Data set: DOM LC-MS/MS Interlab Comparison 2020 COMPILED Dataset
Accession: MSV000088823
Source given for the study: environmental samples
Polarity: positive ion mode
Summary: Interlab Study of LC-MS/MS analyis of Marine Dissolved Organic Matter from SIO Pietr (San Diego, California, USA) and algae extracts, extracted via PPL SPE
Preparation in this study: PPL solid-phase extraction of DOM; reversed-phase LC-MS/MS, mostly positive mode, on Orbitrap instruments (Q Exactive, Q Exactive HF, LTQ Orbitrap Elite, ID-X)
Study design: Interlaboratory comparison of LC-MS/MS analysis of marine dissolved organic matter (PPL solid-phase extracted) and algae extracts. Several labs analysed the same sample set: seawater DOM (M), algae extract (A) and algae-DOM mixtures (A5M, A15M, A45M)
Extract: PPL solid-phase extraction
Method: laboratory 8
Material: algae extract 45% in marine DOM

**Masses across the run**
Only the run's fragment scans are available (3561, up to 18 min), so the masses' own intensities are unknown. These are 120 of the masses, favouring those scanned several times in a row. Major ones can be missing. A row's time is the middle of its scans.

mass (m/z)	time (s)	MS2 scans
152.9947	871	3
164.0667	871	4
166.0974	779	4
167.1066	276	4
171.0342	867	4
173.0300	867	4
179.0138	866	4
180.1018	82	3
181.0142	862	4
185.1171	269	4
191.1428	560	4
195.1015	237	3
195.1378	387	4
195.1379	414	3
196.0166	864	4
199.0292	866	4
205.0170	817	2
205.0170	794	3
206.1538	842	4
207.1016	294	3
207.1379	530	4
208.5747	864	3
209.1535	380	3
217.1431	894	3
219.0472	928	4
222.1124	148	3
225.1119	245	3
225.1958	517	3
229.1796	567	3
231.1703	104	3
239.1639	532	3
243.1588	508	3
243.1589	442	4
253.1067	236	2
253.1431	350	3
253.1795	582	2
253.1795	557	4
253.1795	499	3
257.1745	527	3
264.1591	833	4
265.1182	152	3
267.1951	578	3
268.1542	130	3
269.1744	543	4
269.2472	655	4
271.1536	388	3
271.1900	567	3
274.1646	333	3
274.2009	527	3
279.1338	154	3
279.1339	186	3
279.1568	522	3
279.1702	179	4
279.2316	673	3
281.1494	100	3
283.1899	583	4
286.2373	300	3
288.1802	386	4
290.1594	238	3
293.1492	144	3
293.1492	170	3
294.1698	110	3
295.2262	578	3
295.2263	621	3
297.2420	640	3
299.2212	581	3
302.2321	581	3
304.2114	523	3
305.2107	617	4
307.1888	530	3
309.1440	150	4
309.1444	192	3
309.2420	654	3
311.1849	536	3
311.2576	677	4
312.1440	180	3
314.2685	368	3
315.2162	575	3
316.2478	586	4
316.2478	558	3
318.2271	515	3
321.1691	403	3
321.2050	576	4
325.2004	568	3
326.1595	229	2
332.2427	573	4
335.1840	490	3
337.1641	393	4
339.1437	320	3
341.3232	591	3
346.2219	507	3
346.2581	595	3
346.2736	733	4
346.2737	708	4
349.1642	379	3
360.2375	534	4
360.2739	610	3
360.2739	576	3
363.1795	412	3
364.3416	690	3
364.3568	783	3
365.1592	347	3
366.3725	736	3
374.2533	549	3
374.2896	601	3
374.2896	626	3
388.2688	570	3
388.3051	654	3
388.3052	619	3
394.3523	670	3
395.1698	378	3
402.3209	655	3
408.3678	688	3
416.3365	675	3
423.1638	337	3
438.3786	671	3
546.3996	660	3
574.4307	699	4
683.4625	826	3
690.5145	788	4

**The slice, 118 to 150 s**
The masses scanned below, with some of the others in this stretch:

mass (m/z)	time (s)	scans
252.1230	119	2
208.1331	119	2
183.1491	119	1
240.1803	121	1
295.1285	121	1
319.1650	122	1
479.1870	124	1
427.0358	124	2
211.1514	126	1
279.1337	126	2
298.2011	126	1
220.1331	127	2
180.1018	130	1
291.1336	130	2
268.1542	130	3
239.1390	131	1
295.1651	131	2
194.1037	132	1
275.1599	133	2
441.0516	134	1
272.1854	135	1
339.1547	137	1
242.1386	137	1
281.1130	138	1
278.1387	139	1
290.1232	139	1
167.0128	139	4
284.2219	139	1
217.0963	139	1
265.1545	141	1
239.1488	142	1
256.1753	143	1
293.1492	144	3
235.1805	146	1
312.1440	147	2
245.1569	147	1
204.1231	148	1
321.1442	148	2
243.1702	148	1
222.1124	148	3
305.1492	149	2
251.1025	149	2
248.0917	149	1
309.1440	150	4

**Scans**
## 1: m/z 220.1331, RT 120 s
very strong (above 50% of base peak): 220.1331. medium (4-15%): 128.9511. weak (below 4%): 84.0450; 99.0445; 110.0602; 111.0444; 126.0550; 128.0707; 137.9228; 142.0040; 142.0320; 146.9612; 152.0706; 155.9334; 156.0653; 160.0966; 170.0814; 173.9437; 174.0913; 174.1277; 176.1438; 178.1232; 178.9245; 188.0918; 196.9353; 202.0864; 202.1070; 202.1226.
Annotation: Ion formula probably C13H18NO2+.

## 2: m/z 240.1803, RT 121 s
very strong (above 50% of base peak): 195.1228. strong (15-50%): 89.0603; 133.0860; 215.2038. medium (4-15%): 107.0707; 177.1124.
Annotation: [M+NH4]+ of C10H22O5, probably 3,6,9,12-Tetraoxatetradecan-1-ol, CCOCCOCCOCCOCCO. Confidence 0.72. Class: Organooxygen compounds.
Fragment ions: m/z 89.0603 C4H9O2+; m/z 107.0707 C4H11O3+ from *OCCOCCO; m/z 177.1124 C8H17O4+; m/z 195.1228 C8H19O5+ loss of C2H7N
Possible structures for C10H22O5 [M+NH4]+ (probability): 3,6,9,12-Tetraoxatetradecan-1-ol, CCOCCOCCOCCOCCO (72%); other (28%)

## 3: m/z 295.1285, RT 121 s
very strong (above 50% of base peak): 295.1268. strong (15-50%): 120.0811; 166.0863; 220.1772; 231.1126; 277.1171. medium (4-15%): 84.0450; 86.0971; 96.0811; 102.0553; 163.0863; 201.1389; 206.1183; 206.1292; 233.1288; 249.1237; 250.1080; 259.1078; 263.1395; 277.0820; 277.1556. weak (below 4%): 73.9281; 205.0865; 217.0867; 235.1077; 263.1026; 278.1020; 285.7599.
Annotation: Precursor loses CH3NO to 250.1080, CH2O2 to 249.1237, CH2O2 + H2O to 231.1126, C5H7NO3 to 166.0863. By mass alone: 163.0863 C9H11N2O+, 120.0811 C8H10N+, 102.0553 C4H8NO2+, 96.0811 C6H10N+. Often a marker: 120.0811 (phenylalanine immonium); isomers are possible. No formula scored well. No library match.

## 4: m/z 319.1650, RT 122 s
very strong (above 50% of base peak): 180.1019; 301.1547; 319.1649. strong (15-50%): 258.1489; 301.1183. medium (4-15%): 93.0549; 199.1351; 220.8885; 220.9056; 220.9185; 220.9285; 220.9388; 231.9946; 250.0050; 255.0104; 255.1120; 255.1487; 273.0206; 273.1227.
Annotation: C17H23N2O4+; most likely C17H22N2O4 as [M+H]+. No structure assigned. Confidence 0.84. Class: Pyrroles.
Fragment ions: m/z 93.0549 C3H9O3+; m/z 180.1019 C10H14NO2+; m/z 255.1487 C16H19N2O+ loss of CH2O2 + H2O; m/z 258.1489 C16H20NO2+ loss of CH3NO2; m/z 301.1547 C17H21N2O3+ loss of H2O; m/z 319.1649 C17H23N2O4+ (precursor)
Possible structures for C17H22N2O4 [M+H]+ (probability): Cc1c(C(=O)O)[nH]c(C(C)(C)c2[nH]c(C(=O)O)c(C)c2C)c1C (15%); other (85%)

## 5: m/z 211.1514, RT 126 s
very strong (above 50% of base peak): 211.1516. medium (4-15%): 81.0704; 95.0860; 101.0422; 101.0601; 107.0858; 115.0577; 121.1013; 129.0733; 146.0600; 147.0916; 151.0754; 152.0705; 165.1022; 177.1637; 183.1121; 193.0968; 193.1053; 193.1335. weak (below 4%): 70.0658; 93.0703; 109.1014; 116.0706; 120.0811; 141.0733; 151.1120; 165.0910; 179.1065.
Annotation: Precursor loses H2S to 177.1637. By mass alone: 121.1013 C9H13+, 109.1014 C8H13+, 107.0858 C8H11+, 95.0860 C7H11+, 93.0703 C7H9+, 81.0704 C6H9+. No formula scored well. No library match.

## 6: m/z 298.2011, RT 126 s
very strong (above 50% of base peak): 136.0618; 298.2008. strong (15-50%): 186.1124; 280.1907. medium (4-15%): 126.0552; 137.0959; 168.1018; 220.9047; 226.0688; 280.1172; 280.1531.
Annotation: The ion is C16H28NO4+.

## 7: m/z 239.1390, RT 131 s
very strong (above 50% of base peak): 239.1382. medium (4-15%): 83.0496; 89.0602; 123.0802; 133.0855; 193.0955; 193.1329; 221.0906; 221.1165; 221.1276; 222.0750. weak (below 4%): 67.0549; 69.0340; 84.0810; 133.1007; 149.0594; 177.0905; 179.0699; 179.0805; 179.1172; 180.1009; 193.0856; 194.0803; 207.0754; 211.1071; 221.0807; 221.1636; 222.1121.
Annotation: The ion is C12H19N2O3+. Confidence 0.93.
Fragment ions: m/z 67.0549 C5H7+; m/z 69.0340 C4H5O+; m/z 83.0496 C5H7O+; m/z 84.0810 C5H10N+; m/z 123.0802 C8H11O+; m/z 133.1007 C10H13+; m/z 149.0594 C9H9O2+ loss of C3H10N2O; m/z 177.0905 C11H13O2+ loss of CH6N2O; m/z 179.0699 C10H11O3+ loss of C2H8N2; m/z 179.1172 C10H15N2O+ loss of C2H4O2; m/z 193.0856 C11H13O3+ loss of CH6N2; m/z 193.1329 C11H17N2O+ loss of CH2O2; m/z 211.1071 C10H15N2O3+ loss of C2H4; m/z 222.1121 C12H16NO3+ loss of NH3; m/z 239.1382 C12H19N2O3+ (precursor)

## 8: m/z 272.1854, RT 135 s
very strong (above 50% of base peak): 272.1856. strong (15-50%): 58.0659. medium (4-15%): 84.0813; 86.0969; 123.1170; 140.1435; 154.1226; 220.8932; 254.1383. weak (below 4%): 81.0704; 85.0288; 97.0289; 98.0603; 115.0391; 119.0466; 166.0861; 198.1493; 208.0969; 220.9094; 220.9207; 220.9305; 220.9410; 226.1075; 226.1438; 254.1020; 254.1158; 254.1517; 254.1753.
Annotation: C14H26NO4+; most likely C14H25NO4 as [M+H]+. No structure assigned. Confidence 0.84.
Fragment ions: m/z 58.0659 C3H8N+; m/z 81.0704 C6H9+; m/z 84.0813 C5H10N+; m/z 85.0288 C4H5O2+; m/z 86.0969 C5H12N+; m/z 97.0289 C5H5O2+; m/z 98.0603 C5H8NO+; m/z 115.0391 C5H7O3+; m/z 123.1170 C9H15+; m/z 140.1435 C9H18N+; m/z 154.1226 C9H16NO+; m/z 198.1493 C11H20NO2+ loss of C3H6O2; m/z 226.1438 C12H20NO3+ loss of C2H6O; m/z 254.1753 C14H24NO3+ loss of H2O; m/z 272.1856 C14H26NO4+ (precursor)
Possible structures for C14H25NO4 [M+H]+ (probability): COC(=O)CCC(=O)OC1CC(C)(C)NC(C)(C)C1 (6%); CC1(C)CC(OC(=O)CCCC(=O)O)CC(C)(C)N1 (5%); other (89%)

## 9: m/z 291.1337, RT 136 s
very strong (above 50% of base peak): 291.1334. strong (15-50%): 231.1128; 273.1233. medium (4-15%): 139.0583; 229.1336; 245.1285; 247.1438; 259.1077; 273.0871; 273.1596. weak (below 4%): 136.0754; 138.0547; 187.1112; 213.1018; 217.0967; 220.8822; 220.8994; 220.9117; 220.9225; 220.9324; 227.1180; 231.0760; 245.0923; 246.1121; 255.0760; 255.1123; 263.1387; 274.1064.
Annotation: C15H19N2O4+; most likely C15H18N2O4 as [M+H]+. No structure assigned. Confidence 0.82.
Fragment ions: m/z 136.0754 C8H10NO+; m/z 138.0547 C7H8NO2+; m/z 187.1112 C13H15O+; m/z 213.1018 C13H13N2O+ loss of C2H6O3; m/z 217.0967 C12H13N2O2+ loss of C3H6O2; m/z 227.1180 C14H15N2O+ loss of CH2O2 + H2O; m/z 229.1336 C14H17N2O+ loss of CH2O3; m/z 231.0760 C12H11N2O3+ loss of C3H8O; m/z 231.1128 C13H15N2O2+ loss of C2H4O2; m/z 245.0923 C13H13N2O3+ loss of C2H6O; m/z 245.1285 C14H17N2O2+ loss of CH2O2; m/z 246.1121 C14H16NO3+ loss of CH3NO; m/z 247.1438 C14H19N2O2+ loss of CO2; m/z 255.1123 C15H15N2O2+ loss of 2 H2O; m/z 259.1077 C14H15N2O3+ loss of CH4O; m/z 263.1387 C14H19N2O3+ loss of CO; m/z 273.1233 C15H17N2O3+ loss of H2O; m/z 291.1334 C15H19N2O4+ (precursor)

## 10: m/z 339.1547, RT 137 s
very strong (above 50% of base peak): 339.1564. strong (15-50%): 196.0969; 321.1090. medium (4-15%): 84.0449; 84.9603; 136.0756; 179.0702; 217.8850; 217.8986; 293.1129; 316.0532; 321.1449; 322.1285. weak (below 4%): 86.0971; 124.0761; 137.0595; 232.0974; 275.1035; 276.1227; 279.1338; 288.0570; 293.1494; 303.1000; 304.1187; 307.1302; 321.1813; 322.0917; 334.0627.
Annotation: C16H23N2O6+; most likely C16H22N2O6 as [M+H]+. No structure assigned. Confidence 0.79.
Fragment ions: m/z 84.0449 C4H6NO+; m/z 86.0971 C5H12N+; m/z 124.0761 C7H10NO+; m/z 136.0756 C8H10NO+; m/z 137.0595 C8H9O2+; m/z 179.0702 C10H11O3+; m/z 196.0969 C10H14NO3+; m/z 232.0974 C13H14NO3+; m/z 275.1035 C14H15N2O4+; m/z 276.1227 C15H18NO4+ loss of CH5NO2; m/z 279.1338 C14H19N2O4+ loss of C2H4O2; m/z 293.1129 C14H17N2O5+ loss of C2H6O; m/z 293.1494 C15H21N2O4+ loss of CH2O2; m/z 304.1187 C16H18NO5+ loss of H2O + NH3; m/z 307.1302 C15H19N2O5+ loss of CH4O; m/z 321.1449 C16H21N2O5+ loss of H2O; m/z 322.1285 C16H20NO6+ loss of NH3; m/z 339.1564 C16H23N2O6+ (precursor)

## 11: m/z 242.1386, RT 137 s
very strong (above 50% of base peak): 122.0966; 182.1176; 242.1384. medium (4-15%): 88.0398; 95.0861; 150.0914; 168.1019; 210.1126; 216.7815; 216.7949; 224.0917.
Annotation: [M+H]+ of C12H19NO4; a weak lead is C=C(C)C1CNC(C(=O)OC)C1CC(=O)OC or something close to it. Confidence 0.51. Class: Carboxylic acids and derivatives.
Fragment ions: m/z 88.0398 C3H6NO2+; m/z 95.0861 C7H11+; m/z 122.0966 C8H12N+; m/z 150.0914 C9H12NO+ loss of C3H8O3; m/z 168.1019 C9H14NO2+ loss of C3H6O2; m/z 182.1176 C10H16NO2+ loss of C2H4O2; m/z 210.1126 C11H16NO3+ loss of CH4O; m/z 242.1384 C12H20NO4+ (precursor)
Possible structures for C12H19NO4 [M+H]+ (probability): C=C(C)C1CNC(C(=O)OC)C1CC(=O)OC (36%); other (64%)

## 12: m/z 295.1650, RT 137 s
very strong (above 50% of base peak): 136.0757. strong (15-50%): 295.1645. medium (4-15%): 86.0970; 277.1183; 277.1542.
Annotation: C15H23N2O4+; most likely C15H22N2O4 as [M+H]+. No structure assigned. Confidence 0.95. Class: Carboxylic acids and derivatives.
Fragment ions: m/z 86.0970 C5H12N+; m/z 136.0757 C8H10NO+; m/z 277.1542 C15H21N2O3+ loss of H2O; m/z 295.1645 C15H23N2O4+ (precursor)
Possible structures for C15H22N2O4 [M+H]+ (probability): H-Tyr-Ile-OH, CCC(C)C(NC(=O)C(N)Cc1ccc(O)cc1)C(=O)O (23%); H-Tyr-Leu-OH, CC(C)CC(NC(=O)C(N)Cc1ccc(O)cc1)C(=O)O (12%); other (65%)

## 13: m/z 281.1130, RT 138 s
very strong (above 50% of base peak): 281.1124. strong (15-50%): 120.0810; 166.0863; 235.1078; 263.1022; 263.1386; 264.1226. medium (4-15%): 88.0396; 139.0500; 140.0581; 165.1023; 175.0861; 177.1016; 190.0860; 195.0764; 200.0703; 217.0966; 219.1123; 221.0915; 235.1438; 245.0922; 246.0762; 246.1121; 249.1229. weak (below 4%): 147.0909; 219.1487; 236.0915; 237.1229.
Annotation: [M+H]+ of C13H16N2O5; a weak lead is Asp-Phe, NC(CC(=O)O)C(=O)NC(Cc1ccccc1)C(=O)O or something close to it. Confidence 0.69.
Fragment ions: m/z 88.0396 C3H6NO2+; m/z 120.0810 C8H10N+; m/z 139.0500 C6H7N2O2+; m/z 140.0581 C6H8N2O2+•; m/z 147.0909 C9H11N2+; m/z 165.1023 C9H13N2O+; m/z 166.0863 C9H12NO2+; m/z 175.0861 C10H11N2O+; m/z 177.1016 C10H13N2O+; m/z 190.0860 C11H12NO2+ loss of C2H5NO3; m/z 195.0764 C9H11N2O3+ loss of C4H6O2; m/z 200.0703 C12H10NO2+; m/z 217.0966 C12H13N2O2+ loss of CH2O2 + H2O; m/z 219.1123 C12H15N2O2+ loss of CH2O3; m/z 221.0915 C11H13N2O3+ loss of C2H4O2; m/z 235.1078 C12H15N2O3+ loss of CH2O2; m/z 236.0915 C12H14NO4+ loss of CH3NO; m/z 237.1229 C12H17N2O3+ loss of CO2; m/z 245.0922 C13H13N2O3+ loss of 2 H2O; m/z 246.0762 C13H12NO4+ loss of H2O + NH3; m/z 263.1022 C13H15N2O4+ loss of H2O; m/z 281.1124 C13H17N2O5+ (precursor)
Possible structures for C13H16N2O5 [M+H]+ (probability): Asp-Phe, NC(CC(=O)O)C(=O)NC(Cc1ccccc1)C(=O)O (24%); other (76%)

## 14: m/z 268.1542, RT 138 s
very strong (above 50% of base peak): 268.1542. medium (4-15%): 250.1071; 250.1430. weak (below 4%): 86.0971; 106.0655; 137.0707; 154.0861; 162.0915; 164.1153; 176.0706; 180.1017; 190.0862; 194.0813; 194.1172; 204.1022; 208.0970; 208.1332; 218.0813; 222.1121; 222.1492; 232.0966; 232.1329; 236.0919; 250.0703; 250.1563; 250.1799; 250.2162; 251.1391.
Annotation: Ion formula probably C14H22NO4+.

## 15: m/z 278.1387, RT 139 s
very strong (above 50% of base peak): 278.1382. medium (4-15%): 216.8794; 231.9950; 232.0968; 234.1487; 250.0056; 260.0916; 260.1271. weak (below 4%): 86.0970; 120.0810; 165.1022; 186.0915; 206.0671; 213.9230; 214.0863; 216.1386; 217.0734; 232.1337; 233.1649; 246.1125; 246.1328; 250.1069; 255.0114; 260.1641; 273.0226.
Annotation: Ion formula probably C15H20NO4+. A better scan would help confirm this.

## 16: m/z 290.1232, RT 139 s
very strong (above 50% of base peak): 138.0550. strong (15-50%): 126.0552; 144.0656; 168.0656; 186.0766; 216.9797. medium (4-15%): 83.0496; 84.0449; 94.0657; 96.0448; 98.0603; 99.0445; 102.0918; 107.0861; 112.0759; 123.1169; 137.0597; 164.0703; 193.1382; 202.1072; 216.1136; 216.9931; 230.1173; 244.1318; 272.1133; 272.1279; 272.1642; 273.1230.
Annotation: C12H20NO7+; most likely C12H19NO7 as [M+H]+. No structure assigned. Confidence 0.73.
Fragment ions: m/z 83.0496 C5H7O+; m/z 84.0449 C4H6NO+; m/z 94.0657 C6H8N+; m/z 96.0448 C5H6NO+; m/z 98.0603 C5H8NO+; m/z 99.0445 C5H7O2+; m/z 102.0918 C5H12NO+; m/z 107.0861 C8H11+; m/z 112.0759 C6H10NO+; m/z 123.1169 C9H15+; m/z 126.0552 C6H8NO2+; m/z 137.0597 C8H9O2+; m/z 138.0550 C7H8NO2+; m/z 144.0656 C6H10NO3+; m/z 164.0703 C9H10NO2+; m/z 168.0656 C8H10NO3+; m/z 186.0766 C8H12NO4+; m/z 202.1072 C9H16NO4+ loss of C3H4O3; m/z 272.1133 C12H18NO6+ loss of H2O
Possible structures for C12H19NO7 [M+H]+ (probability): CC(=O)N(C(=O)C1CC1)C1C(O)OC(CO)C(O)C1O (in silico) (11%); C=C(C)C(=O)N(C(C)=O)C1C(O)OC(CO)C(O)C1O (in silico) (3%); other (86%)

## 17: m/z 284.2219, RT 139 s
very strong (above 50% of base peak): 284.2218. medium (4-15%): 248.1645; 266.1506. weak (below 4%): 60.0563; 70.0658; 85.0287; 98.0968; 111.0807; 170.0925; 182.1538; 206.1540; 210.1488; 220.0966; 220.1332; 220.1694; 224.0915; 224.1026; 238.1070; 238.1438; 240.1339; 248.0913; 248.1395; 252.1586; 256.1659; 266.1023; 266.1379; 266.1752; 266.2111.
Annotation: Precursor loses H2O to 266.2111. By mass alone: 111.0807 C7H11O+, 98.0968 C6H12N+, 85.0287 C4H5O2+. No formula scored well. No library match.

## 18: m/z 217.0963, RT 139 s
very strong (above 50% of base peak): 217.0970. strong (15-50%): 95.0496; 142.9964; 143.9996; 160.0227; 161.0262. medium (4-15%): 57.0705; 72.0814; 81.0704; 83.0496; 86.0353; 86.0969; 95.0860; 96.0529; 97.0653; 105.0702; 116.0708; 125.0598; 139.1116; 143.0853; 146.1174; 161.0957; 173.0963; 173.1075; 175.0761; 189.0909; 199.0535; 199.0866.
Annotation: Precursor loses H2O to 199.0866, CO2 to 173.1075. By mass alone: 173.1075 C11H13N2+, 143.0853 C11H11+, 139.1116 C9H15O+, 125.0598 C7H9O2+, 116.0708 C5H10NO2+, 105.0702 C8H9+, 97.0653 C6H9O+, 95.0860 C7H11+, 95.0496 C6H7O+, 86.0969 C5H12N+, 83.0496 C5H7O+, 81.0704 C6H9+. Often a marker: 86.0969 (leucine or isoleucine immonium); isomers are possible. No formula scored well. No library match.

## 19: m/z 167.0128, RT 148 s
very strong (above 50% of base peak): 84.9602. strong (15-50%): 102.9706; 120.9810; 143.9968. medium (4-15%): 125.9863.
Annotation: Reads as inorganic or metal-containing ion. A better scan would help confirm this. Confidence 0.78.

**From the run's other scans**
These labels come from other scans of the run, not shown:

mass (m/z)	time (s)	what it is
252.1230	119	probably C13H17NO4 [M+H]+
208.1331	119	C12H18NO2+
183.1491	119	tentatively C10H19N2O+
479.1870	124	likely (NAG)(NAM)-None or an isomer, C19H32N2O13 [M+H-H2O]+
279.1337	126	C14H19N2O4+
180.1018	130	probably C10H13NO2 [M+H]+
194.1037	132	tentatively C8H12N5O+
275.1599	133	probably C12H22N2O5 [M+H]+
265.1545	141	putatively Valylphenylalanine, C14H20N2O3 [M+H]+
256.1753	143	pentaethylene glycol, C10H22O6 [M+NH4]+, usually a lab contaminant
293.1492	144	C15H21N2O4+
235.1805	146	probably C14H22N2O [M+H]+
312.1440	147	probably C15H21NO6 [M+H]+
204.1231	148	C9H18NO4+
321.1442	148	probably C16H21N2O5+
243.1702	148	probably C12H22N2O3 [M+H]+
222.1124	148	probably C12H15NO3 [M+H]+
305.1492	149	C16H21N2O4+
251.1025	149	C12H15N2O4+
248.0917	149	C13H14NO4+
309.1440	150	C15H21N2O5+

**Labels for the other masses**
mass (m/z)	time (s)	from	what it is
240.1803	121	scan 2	likely 3,6,9,12-Tetraoxatetradecan-1-ol, C10H22O5 [M+NH4]+, usually a lab contaminant
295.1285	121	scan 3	unknown
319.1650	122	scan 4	probably C17H22N2O4 [M+H]+
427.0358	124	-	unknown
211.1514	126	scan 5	unknown
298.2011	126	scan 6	probably C16H28NO4+
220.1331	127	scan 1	tentatively C13H18NO2+
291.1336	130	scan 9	probably C15H18N2O4 [M+H]+
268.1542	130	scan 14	tentatively C14H22NO4+
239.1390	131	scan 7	C12H19N2O3+
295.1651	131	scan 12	probably C15H22N2O4 [M+H]+
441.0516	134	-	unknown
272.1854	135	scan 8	probably C14H25NO4 [M+H]+
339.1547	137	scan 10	probably C16H22N2O6 [M+H]+
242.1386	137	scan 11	tentatively C=C(C)C1CNC(C(=O)OC)C1CC(=O)OC or an isomer, C12H19NO4 [M+H]+
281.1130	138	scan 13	tentatively Asp-Phe or an isomer, C13H16N2O5 [M+H]+
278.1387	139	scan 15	tentatively C15H20NO4+
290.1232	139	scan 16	probably C12H19NO7 [M+H]+
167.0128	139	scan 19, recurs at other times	probably an inorganic or metal-containing ion (perhaps background, or a peak's tail)
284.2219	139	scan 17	unknown
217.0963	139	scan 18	unknown
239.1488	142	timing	probably [M+H]+ of the molecule that gives 256.1753 (pentaethylene glycol), usually a lab contaminant
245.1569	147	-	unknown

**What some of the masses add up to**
- At 143 s, 2 masses probably come from one molecule, pentaethylene glycol (C10H22O6), usually a lab contaminant: 256.1753 [M+NH4]+ and 239.1488 [M+H]+.